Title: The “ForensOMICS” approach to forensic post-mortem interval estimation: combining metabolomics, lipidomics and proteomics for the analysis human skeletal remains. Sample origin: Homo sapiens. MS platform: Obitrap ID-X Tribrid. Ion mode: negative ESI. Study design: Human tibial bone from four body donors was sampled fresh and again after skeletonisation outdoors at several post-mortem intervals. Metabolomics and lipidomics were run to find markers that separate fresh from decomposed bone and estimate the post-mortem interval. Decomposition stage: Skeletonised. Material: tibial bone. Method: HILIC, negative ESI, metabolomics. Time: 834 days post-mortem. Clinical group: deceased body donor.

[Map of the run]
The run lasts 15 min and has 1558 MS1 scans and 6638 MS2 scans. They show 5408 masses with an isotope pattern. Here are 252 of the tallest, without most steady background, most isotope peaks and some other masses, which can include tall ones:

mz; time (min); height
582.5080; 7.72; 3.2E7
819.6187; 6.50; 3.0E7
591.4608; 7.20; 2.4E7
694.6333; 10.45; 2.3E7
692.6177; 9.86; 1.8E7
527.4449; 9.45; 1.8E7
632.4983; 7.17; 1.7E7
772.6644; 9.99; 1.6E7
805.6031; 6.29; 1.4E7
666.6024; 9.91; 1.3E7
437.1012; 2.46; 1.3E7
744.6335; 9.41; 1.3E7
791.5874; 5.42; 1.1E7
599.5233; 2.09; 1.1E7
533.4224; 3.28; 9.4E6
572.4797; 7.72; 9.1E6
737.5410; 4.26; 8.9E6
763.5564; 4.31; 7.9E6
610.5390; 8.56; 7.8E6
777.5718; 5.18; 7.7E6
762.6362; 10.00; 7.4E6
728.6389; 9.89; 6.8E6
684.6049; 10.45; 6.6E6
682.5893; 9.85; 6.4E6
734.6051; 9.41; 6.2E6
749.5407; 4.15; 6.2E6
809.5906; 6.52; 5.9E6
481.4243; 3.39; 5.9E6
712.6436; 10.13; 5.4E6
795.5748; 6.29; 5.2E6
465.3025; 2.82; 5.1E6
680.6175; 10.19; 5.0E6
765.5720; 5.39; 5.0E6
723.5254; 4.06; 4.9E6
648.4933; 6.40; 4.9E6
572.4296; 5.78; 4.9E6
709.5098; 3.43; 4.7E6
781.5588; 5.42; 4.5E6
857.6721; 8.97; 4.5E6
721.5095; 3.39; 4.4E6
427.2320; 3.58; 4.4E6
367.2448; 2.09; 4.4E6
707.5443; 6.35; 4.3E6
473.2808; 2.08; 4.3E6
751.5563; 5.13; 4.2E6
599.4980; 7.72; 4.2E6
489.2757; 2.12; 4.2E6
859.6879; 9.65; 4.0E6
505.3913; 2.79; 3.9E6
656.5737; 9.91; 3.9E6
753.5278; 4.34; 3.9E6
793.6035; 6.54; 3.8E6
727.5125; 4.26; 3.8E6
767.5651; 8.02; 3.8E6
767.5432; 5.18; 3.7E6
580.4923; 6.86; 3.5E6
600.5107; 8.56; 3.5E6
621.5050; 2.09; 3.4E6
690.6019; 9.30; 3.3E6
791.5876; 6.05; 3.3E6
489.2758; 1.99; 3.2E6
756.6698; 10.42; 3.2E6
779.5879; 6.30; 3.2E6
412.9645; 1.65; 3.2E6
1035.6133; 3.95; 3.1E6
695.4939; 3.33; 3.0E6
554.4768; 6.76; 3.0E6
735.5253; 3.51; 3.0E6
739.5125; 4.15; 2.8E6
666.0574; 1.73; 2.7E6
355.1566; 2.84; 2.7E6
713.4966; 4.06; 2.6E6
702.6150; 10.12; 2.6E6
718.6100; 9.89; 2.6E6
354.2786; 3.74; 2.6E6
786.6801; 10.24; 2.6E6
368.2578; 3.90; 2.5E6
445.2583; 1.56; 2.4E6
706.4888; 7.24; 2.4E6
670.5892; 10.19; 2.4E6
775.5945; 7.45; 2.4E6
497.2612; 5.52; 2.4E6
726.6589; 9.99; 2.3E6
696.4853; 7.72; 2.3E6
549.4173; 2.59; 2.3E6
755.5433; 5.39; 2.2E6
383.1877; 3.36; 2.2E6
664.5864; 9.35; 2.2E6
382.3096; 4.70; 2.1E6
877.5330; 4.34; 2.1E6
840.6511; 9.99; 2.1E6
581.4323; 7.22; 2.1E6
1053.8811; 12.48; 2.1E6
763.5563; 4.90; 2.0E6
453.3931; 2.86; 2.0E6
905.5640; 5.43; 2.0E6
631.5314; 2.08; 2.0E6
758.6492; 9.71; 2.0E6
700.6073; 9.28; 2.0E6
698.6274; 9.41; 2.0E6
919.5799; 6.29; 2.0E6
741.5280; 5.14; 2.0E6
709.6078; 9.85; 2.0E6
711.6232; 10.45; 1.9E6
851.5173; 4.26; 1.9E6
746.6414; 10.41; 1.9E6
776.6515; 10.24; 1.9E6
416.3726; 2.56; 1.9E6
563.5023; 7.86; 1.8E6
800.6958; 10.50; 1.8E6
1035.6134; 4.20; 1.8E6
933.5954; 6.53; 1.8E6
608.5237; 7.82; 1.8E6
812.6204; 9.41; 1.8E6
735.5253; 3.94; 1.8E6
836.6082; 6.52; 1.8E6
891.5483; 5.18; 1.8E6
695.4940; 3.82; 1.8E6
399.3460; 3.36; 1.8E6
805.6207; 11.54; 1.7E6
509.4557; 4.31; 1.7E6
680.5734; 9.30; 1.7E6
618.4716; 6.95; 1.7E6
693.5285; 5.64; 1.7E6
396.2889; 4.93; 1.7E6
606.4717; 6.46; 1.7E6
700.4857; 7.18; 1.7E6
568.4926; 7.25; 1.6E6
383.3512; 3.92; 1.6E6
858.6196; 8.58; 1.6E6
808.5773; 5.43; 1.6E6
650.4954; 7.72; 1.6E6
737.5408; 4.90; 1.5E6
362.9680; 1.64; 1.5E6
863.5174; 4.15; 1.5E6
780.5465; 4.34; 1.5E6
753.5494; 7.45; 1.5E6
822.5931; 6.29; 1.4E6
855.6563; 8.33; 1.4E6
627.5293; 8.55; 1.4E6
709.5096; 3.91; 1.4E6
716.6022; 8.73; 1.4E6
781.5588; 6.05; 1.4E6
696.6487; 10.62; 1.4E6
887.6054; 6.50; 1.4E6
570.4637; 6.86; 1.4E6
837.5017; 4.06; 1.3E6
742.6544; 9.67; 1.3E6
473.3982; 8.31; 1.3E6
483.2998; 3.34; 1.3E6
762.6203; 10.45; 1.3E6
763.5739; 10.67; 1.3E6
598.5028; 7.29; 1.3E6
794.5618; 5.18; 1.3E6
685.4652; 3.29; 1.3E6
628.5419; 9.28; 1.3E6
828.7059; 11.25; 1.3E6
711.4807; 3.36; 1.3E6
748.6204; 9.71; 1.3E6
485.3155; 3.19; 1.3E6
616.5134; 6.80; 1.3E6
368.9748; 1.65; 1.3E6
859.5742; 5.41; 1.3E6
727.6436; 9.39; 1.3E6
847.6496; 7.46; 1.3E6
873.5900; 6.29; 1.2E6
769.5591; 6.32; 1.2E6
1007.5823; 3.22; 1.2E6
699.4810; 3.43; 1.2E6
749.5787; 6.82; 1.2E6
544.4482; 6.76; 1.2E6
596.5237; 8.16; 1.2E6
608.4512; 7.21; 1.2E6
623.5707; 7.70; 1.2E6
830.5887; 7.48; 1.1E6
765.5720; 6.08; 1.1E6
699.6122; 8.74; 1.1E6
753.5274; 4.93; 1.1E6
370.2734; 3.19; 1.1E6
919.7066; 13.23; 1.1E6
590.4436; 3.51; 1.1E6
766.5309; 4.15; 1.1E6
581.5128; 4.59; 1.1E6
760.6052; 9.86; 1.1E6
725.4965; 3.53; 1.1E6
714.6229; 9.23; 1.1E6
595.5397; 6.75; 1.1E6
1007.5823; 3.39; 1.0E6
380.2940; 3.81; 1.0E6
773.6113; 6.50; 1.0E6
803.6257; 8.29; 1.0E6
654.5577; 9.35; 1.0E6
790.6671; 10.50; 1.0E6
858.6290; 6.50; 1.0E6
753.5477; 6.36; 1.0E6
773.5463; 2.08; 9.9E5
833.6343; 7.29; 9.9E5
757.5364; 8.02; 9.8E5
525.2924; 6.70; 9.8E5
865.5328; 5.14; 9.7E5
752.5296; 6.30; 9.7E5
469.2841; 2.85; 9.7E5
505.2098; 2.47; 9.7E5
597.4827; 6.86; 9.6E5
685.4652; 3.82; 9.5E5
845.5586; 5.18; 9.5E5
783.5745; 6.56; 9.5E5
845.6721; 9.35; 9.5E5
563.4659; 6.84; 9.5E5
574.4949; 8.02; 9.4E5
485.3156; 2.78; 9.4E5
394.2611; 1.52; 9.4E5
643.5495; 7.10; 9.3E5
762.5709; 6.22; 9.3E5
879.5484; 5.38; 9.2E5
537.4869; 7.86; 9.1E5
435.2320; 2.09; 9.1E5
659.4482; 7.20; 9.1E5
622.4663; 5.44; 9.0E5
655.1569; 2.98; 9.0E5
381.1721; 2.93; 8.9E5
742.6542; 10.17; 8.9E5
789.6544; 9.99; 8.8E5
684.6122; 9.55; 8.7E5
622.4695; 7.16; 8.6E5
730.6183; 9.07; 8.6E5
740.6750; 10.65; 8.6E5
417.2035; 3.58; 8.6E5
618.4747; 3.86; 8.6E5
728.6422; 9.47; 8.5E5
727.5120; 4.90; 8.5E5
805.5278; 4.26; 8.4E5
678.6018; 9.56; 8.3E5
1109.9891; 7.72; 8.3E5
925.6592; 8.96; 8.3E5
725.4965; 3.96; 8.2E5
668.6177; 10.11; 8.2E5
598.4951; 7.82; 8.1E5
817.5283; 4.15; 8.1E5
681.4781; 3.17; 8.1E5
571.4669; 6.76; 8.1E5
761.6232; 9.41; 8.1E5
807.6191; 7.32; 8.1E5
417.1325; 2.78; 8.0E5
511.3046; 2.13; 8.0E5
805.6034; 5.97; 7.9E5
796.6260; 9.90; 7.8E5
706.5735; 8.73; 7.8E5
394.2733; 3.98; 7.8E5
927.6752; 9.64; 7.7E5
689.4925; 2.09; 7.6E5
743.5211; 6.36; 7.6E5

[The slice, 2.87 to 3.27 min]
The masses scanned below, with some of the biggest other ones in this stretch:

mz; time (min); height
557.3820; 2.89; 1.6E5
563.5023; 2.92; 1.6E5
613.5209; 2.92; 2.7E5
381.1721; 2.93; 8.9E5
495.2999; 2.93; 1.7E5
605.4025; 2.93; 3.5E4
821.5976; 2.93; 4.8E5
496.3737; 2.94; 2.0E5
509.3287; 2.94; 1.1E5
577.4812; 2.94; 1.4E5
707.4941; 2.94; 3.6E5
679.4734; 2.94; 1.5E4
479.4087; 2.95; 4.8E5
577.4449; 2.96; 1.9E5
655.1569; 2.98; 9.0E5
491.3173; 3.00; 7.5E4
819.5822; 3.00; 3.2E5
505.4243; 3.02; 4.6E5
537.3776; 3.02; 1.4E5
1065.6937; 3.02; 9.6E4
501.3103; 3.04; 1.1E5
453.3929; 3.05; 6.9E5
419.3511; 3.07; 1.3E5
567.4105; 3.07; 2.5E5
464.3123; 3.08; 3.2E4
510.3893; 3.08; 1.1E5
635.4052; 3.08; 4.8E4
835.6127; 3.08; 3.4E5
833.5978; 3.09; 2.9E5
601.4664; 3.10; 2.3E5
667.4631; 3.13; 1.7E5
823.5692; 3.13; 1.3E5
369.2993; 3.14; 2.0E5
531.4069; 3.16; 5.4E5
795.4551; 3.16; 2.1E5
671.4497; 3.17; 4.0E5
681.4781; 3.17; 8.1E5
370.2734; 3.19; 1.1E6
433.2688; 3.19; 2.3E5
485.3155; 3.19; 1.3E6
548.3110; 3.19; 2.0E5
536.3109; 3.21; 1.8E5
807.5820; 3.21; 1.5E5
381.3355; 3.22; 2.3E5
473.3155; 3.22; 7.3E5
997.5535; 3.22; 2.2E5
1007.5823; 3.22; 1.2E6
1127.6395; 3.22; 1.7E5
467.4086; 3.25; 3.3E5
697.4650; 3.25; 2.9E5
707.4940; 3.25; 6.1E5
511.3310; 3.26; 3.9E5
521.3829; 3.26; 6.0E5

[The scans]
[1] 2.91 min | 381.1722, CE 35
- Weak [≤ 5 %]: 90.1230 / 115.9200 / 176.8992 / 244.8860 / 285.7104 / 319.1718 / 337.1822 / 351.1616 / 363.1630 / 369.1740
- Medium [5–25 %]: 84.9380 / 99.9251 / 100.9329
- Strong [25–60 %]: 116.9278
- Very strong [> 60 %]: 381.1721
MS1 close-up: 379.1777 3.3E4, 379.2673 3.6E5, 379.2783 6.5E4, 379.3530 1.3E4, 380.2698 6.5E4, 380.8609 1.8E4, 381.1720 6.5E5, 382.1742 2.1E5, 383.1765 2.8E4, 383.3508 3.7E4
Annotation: Reads as chromium adduct ion (CrC18H33O5-).

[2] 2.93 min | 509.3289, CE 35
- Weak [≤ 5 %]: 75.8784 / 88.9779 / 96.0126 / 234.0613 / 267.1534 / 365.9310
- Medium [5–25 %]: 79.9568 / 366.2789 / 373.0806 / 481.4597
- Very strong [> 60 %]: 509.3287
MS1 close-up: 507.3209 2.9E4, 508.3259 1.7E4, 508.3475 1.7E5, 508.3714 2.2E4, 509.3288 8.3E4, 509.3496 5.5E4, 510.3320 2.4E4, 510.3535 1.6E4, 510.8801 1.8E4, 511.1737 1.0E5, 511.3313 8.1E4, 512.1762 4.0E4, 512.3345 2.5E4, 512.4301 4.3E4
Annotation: Ion formula C29H49O5S-; adduct and structure open. This scan alone may not settle the call.

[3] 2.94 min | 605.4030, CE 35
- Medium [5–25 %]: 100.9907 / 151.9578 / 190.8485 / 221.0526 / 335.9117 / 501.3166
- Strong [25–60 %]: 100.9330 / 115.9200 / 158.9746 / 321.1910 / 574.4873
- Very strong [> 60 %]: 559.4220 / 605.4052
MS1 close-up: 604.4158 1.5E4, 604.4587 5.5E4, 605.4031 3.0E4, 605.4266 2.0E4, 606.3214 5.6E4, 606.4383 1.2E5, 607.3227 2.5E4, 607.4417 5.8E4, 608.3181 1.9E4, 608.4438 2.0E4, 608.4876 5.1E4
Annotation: Best ion formula, uncertain: C35H57O8-. This scan alone may not settle the call. Much of the strong signal is not assigned to this ion.

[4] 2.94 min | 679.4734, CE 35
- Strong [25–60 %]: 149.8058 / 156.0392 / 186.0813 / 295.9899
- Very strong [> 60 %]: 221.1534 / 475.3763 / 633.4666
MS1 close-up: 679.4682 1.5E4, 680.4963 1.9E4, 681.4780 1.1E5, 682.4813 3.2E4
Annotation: Ion formula C39H67O9-; adduct and structure open. This scan alone may not settle the call.
Assigned peaks:
- 221.1534 = C14H21O2-
- 475.3763 = C30H51O4-
- 633.4666 = C38H65O7- loss of CH2O2

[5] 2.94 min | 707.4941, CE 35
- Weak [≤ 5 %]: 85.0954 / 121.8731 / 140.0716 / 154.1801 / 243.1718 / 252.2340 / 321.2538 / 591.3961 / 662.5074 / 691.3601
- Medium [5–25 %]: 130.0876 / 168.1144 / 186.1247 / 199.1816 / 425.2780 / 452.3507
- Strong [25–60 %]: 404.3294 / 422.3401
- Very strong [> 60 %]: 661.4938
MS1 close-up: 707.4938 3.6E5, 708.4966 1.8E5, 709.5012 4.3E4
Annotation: Ranked ion formulas (unconfirmed): C38H67N4O8- 0.09. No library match.

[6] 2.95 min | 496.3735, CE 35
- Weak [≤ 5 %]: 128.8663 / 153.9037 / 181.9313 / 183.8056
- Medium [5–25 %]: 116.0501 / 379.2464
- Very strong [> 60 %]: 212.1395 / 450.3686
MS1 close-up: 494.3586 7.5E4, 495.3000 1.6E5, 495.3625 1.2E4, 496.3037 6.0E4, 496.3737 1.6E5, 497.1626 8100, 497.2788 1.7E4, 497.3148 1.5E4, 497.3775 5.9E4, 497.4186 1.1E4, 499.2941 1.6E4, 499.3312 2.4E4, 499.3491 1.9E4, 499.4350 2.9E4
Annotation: Precursor loses CH2O2 to 450.3686. Ranked ion formulas (unconfirmed): C27H50N3O5- 0.45. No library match.

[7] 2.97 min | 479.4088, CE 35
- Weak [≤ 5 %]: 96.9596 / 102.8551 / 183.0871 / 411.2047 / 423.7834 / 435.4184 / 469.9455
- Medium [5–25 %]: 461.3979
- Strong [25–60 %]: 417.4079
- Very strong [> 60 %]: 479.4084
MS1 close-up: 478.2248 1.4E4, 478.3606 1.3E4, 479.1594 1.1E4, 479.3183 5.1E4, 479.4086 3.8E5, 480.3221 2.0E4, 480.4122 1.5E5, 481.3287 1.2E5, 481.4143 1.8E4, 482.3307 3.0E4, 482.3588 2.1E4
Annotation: Likely formula C30H56O4 ([M-H]-, ion C30H55O4-).
Assigned peaks:
- 417.4079 = C29H53O- loss of CH2O3
- 435.4184 = C29H55O2- loss of CO2
- 461.3979 = C30H53O3- loss of H2O
- 479.4084 = C30H55O4- (precursor)

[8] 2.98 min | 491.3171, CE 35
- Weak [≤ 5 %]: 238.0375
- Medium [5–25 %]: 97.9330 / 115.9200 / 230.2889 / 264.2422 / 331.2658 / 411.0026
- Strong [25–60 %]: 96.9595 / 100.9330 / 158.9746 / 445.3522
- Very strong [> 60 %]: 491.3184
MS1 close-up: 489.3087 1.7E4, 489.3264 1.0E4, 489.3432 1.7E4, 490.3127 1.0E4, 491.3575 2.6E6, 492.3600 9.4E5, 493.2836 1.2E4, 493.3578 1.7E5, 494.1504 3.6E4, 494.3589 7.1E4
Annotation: Best ion formula, uncertain: C29H47O4S-. This ion alone may not settle the call. The spectrum may be mixed.

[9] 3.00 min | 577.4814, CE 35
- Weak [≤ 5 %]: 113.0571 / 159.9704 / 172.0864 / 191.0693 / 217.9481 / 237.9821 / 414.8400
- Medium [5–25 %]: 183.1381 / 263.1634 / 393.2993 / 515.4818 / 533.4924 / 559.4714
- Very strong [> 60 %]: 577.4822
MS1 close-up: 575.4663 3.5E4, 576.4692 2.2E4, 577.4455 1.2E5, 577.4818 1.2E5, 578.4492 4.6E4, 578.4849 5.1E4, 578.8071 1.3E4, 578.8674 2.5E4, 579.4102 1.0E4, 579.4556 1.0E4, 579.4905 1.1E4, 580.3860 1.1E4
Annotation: Likely formula C36H66O5 ([M-H]-, ion C36H65O5-). The spectrum may be mixed.
Assigned peaks:
- 183.1381 = C11H19O2-
- 191.0693 = C11H11O3-
- 263.1634 = C16H23O3-
- 393.2993 = C24H41O4- loss of C12H24O
- 515.4818 = C35H63O2- loss of CH2O3
- 533.4924 = C35H65O3- loss of CO2
- 559.4714 = C36H63O4- loss of H2O
- 577.4822 = C36H65O5- (precursor)

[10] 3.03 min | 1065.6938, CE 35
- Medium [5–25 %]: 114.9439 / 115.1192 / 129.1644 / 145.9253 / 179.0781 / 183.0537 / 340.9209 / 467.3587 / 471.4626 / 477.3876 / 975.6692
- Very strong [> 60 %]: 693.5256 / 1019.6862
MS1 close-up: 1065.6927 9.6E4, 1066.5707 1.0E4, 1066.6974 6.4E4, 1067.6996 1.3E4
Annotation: Precursor loses CH2O2 to 1019.6862. No formula scored well. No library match.

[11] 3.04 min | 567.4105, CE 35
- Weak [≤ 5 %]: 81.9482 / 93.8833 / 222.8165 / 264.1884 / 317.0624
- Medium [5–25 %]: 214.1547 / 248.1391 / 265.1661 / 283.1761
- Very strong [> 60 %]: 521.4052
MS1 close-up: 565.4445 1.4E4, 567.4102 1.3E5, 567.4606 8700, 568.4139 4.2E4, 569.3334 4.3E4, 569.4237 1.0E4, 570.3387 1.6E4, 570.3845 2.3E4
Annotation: Precursor loses CH2O2 to 521.4052. Ranked ion formulas (unconfirmed): C29H59O10- 0.59; C35H55N2O4- 0.16; C30H55N4O6- 0.08. Under C29H59O10-: assigned ions: 521.4052 C28H57O8-, 283.1761 C12H27O7-, 265.1661 C12H25O6-. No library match.

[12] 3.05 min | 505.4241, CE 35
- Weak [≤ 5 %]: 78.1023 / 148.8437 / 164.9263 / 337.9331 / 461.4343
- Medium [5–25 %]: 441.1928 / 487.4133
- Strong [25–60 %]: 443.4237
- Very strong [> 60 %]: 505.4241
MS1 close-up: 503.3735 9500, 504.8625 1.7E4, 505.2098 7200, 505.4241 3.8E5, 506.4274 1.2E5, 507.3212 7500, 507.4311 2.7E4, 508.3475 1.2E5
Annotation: A weak lead: FA 32:3;O2, C32H58O4, [M-H]-.
Assigned peaks:
- 443.4237 = C31H55O- loss of CH2O3
- 461.4343 = C31H57O2- loss of CO2
- 487.4133 = C32H55O3- loss of H2O
- 505.4241 = C32H57O4- (precursor)

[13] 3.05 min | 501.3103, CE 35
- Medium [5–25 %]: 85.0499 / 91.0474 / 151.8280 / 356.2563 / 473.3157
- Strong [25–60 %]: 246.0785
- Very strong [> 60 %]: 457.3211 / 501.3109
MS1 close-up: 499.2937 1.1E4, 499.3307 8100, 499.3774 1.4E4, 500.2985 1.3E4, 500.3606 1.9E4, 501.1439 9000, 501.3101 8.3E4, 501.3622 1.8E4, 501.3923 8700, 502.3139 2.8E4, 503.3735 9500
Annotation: Precursor loses CO to 473.3157, CO2 to 457.3211. Ranked ion formulas (unconfirmed): C32H41N2O3- 0.16. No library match.

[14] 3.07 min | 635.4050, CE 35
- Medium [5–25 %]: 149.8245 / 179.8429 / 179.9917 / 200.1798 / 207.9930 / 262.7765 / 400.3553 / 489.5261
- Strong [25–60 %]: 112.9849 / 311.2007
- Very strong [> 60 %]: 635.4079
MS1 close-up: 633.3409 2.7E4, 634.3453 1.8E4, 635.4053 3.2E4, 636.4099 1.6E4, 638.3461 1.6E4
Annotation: Ion formula C43H55O4-; adduct and structure open. This scan alone may not settle the call.

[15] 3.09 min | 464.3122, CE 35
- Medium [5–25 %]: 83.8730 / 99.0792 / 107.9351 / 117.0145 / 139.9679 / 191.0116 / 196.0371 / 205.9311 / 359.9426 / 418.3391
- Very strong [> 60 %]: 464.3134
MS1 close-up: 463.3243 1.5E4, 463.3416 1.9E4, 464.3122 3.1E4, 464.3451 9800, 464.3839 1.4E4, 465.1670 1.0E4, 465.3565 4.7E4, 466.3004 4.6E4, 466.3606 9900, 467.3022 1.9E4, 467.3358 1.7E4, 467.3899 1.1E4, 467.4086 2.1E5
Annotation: Ion formula C23H47NO6P-; adduct and structure open. This scan alone may not settle the call.

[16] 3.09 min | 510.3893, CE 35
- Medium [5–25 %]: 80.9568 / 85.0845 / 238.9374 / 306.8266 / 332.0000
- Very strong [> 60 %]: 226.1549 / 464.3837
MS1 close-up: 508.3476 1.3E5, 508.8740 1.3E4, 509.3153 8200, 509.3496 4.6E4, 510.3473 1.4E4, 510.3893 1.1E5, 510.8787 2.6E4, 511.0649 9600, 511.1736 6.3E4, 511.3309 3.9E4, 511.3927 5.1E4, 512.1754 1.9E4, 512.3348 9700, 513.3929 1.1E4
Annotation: Precursor loses CH2O2 to 464.3837. Ranked ion formulas (unconfirmed): C28H52N3O5- 0.32; C26H57NO6P- 0.09. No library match.

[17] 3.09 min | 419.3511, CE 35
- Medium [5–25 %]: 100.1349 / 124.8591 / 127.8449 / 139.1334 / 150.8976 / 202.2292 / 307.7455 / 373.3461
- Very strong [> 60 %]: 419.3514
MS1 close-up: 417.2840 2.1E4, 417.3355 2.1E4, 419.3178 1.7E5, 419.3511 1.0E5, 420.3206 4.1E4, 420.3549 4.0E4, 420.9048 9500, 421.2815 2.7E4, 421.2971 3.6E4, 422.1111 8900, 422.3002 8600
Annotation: Ion formula C27H47O3-; adduct and structure open. This scan alone may not settle the call. The spectrum may be mixed.

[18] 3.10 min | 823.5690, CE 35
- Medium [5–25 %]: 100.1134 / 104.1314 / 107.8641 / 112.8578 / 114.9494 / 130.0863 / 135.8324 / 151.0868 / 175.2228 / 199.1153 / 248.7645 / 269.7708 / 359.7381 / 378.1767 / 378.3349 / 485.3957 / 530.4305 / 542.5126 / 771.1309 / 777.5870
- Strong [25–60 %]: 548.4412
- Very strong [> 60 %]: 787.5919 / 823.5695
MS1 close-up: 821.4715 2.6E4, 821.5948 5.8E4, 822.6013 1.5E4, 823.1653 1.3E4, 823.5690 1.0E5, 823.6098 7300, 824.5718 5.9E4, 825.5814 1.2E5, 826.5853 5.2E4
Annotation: Precursor loses HCl to 787.5919. No formula scored well. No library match.

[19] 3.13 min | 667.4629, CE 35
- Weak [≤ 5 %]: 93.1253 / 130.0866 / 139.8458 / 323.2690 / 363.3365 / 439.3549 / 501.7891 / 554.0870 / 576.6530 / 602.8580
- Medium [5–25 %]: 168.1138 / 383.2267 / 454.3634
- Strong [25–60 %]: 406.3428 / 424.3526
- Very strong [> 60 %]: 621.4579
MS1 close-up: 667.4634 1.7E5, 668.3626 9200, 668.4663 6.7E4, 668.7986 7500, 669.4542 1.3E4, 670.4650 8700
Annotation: Precursor loses CH2O2 to 621.4579. Ranked ion formulas (unconfirmed): C35H63N4O8- 0.16. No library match.

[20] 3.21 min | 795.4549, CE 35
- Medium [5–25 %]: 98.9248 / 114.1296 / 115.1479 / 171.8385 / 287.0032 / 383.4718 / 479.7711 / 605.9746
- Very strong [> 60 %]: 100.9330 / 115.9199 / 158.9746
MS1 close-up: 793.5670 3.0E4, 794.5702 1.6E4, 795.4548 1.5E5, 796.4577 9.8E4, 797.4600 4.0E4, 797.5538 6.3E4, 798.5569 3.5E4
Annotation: No formula scored well. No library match.

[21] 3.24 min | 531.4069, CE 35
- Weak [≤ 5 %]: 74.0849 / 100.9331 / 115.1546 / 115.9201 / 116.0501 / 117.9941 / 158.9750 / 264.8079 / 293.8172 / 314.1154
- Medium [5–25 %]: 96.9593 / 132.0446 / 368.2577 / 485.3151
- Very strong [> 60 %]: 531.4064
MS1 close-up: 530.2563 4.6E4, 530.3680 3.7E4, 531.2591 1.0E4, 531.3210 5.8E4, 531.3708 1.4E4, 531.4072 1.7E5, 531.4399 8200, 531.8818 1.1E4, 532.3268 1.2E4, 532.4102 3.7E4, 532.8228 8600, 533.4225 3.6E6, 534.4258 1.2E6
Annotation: Likely formula C30H60O5S ([M-H]-, ion C30H59O5S-).

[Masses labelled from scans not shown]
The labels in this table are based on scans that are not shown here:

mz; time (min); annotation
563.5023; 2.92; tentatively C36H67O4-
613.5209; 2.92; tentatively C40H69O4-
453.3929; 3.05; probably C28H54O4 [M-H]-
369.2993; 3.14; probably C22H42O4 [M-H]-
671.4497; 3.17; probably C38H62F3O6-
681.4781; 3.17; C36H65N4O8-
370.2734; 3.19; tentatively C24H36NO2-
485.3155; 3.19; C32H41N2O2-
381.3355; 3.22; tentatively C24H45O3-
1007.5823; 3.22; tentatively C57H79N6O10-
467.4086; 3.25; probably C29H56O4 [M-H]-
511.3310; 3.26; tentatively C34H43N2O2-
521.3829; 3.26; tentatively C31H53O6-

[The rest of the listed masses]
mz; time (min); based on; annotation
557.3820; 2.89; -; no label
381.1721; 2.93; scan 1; probably a chromium adduct ion
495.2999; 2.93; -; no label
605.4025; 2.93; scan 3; tentatively C35H57O8- (the spectrum may be mixed)
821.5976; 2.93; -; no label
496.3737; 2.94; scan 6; no label
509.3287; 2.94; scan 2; probably C29H49O5S-
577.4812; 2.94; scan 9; probably C36H66O5 [M-H]- (the spectrum may be mixed)
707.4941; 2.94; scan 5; no label
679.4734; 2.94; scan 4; probably C39H67O9-
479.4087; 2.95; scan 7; probably C30H56O4 [M-H]-
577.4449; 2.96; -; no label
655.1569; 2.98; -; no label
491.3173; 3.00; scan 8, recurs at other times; tentatively C29H47O4S- (the spectrum may be mixed) (perhaps background, or a peak's tail)
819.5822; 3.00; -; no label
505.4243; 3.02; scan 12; tentatively FA 32:3;O2, C32H58O4 [M-H]-
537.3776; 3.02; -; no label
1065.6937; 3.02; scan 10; no label
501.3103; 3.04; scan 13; no label
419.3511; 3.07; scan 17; probably C27H47O3- (the spectrum may be mixed)
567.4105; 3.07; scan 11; no label
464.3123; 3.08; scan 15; probably C23H47NO6P-
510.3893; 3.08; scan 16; no label
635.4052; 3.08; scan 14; probably C43H55O4-
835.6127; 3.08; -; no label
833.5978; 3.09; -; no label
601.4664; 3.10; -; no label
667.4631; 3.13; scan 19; no label
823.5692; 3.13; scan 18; no label
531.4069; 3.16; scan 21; probably C30H60O5S [M-H]-
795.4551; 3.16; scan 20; no label
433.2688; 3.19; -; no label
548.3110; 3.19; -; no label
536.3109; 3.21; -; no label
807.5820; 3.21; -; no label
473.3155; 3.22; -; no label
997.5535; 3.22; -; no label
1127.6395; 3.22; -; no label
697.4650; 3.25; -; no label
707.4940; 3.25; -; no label